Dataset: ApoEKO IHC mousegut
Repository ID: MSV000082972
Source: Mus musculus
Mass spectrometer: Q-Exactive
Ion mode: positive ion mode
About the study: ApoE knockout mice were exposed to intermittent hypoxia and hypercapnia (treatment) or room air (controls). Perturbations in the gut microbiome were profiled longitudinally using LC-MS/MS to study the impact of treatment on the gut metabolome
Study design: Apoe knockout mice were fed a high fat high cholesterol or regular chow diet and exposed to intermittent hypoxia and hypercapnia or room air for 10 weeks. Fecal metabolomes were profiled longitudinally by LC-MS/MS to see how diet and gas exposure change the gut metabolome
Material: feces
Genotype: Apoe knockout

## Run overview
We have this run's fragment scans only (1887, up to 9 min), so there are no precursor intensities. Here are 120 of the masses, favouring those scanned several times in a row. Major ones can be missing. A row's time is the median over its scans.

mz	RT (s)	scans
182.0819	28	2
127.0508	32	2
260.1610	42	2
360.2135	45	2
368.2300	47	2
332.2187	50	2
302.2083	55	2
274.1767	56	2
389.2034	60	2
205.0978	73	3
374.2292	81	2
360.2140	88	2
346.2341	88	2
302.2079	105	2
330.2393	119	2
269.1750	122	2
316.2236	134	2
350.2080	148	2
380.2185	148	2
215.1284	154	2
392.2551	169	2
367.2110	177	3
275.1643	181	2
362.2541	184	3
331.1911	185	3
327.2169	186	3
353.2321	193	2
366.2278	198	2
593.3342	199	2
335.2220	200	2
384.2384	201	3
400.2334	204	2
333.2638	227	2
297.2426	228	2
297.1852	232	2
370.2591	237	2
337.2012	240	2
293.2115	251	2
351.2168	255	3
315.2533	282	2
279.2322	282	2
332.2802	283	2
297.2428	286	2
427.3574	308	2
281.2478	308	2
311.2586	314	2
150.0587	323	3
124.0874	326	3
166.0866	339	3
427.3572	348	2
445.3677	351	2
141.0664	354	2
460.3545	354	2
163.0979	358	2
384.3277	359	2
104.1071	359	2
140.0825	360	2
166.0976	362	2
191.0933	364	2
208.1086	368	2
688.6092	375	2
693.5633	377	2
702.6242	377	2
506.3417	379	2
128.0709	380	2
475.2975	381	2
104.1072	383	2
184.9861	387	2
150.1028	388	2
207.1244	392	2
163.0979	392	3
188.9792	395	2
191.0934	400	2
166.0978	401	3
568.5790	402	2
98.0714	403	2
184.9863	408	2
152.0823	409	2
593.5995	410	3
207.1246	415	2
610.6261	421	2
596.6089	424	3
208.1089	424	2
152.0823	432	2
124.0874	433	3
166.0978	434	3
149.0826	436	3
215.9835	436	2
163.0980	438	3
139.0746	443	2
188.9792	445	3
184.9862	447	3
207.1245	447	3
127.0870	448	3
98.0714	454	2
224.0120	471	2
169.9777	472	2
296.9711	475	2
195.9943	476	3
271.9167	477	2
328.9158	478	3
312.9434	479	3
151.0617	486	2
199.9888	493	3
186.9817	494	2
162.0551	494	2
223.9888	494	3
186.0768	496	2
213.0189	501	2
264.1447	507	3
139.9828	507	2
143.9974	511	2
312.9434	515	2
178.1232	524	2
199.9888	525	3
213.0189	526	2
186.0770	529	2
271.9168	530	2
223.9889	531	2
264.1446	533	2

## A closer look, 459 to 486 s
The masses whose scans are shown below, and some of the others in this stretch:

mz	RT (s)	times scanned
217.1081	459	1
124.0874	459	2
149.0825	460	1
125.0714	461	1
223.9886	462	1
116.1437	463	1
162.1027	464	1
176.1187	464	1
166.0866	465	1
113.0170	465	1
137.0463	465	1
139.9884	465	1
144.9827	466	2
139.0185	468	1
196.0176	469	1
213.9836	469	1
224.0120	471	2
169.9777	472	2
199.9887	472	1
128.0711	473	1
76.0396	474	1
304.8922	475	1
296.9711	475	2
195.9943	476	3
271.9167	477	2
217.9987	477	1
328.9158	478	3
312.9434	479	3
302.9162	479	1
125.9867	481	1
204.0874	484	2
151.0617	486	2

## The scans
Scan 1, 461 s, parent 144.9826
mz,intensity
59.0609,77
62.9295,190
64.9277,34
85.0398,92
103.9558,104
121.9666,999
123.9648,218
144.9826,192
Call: Reads as inorganic or metal-containing ion.

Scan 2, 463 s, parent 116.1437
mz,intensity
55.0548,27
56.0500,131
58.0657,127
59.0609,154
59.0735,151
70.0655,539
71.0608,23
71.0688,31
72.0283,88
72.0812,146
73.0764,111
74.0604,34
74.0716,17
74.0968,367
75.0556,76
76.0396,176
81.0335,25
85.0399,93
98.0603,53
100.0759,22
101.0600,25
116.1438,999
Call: Tentative composition C7H18N+.

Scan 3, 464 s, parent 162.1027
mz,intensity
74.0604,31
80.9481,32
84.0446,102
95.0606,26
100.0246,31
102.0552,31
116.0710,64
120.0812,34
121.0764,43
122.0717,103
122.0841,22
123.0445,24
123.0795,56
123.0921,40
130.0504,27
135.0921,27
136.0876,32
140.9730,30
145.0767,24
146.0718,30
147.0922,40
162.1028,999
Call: Tentative composition C9H12N3+.

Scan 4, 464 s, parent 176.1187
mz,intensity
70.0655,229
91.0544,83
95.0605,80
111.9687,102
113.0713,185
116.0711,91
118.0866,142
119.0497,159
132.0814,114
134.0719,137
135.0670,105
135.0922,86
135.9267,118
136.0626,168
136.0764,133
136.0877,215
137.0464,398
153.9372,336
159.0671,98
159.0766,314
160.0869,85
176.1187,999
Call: The ion is C10H14N3+. This scan alone may not settle the call.

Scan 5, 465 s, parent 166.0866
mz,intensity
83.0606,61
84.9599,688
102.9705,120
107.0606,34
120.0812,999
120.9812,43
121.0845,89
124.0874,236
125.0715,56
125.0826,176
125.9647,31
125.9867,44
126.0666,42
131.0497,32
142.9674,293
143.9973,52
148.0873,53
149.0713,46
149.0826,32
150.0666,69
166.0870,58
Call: Likely Phenylalanine, NC(Cc1ccccc1)C(=O)O or a close isomer (C9H11NO2, [M+H]+).

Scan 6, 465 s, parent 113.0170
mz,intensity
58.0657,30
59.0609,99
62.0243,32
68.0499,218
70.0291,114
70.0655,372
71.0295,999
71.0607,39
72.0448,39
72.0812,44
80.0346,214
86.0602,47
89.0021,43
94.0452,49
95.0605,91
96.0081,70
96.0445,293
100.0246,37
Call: No annotation.

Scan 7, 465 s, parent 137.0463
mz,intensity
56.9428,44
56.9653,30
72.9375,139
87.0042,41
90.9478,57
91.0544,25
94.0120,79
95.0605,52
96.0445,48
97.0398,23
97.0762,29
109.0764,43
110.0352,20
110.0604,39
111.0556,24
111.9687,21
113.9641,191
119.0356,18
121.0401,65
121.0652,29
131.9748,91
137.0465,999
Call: Tentative composition C5H5N4O+. This spectrum alone may not be enough to confirm it.

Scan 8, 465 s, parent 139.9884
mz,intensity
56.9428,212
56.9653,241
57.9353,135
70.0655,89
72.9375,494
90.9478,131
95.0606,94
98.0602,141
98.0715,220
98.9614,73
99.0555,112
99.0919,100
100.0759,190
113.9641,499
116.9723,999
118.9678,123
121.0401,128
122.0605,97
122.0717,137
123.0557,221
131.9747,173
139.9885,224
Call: Reads as inorganic or metal-containing ion.

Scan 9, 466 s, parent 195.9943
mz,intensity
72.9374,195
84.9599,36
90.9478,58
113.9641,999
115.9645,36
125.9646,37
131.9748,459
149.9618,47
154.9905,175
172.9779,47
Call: Reads as inorganic or metal-containing ion.

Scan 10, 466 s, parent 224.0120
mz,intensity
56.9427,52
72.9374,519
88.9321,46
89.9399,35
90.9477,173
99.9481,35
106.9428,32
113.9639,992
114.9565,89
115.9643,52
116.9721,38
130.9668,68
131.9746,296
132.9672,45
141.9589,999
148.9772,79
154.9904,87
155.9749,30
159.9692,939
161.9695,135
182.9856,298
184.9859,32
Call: Reads as inorganic or metal-containing ion.

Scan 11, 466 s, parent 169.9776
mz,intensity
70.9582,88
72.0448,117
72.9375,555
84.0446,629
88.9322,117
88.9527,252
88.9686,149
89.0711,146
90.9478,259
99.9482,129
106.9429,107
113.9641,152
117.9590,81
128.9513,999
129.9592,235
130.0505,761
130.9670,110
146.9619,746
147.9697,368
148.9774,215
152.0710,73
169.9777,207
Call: Reads as inorganic or metal-containing ion.

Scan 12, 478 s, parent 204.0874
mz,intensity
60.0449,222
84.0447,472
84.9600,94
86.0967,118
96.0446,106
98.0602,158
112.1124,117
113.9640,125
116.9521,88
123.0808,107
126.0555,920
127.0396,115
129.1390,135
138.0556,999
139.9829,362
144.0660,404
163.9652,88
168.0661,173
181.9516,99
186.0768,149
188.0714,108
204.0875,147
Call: The ion is C8H14NO5+. Class: Organooxygen compounds.
Peaks:
  m/z 204.0875 C8H14NO5+ precursor
  m/z 186.0768 C8H12NO4+ loss of H2O
  m/z 168.0661 C8H10NO3+ loss of 2 H2O
  m/z 144.0660 C6H10NO3+ loss of C2H4O2
  m/z 138.0556 C7H8NO2+
  m/z 127.0396 C6H7O3+ loss of C2H7NO2
  m/z 126.0555 C6H8NO2+ loss of C2H6O3
  m/z 98.0602 C5H8NO+
  m/z 96.0446 C5H6NO+
  m/z 86.0967 C5H12N+
  m/z 84.0447 C4H6NO+
  m/z 60.0449 C2H6NO+

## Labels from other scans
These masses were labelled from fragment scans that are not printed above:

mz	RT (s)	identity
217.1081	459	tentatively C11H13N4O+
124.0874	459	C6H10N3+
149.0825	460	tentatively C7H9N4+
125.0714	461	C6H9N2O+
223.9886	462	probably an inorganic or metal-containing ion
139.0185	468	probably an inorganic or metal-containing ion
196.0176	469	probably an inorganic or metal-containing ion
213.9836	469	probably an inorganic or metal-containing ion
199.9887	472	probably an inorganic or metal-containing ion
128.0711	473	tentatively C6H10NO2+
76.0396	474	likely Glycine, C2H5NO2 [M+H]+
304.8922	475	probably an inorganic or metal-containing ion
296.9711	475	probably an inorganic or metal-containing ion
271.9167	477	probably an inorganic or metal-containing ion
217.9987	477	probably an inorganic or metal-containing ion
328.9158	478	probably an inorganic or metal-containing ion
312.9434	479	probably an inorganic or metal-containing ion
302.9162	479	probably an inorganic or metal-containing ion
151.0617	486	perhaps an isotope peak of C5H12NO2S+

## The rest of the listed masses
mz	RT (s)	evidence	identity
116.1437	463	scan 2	tentatively C7H18N+
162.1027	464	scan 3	tentatively C9H12N3+
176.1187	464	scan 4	probably C10H14N3+
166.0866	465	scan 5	likely Phenylalanine or an isomer, C9H11NO2 [M+H]+
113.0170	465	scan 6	no label
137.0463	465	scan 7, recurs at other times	tentatively C5H5N4O+ (perhaps background, or a peak's tail)
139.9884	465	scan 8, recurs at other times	probably an inorganic or metal-containing ion (perhaps background, or a peak's tail)
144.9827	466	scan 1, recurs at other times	probably an inorganic or metal-containing ion (perhaps background, or a peak's tail)
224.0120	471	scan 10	probably an inorganic or metal-containing ion
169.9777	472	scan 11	probably an inorganic or metal-containing ion
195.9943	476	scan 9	probably an inorganic or metal-containing ion
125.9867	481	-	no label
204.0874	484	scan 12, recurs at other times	C8H14NO5+ (perhaps background, or a peak's tail)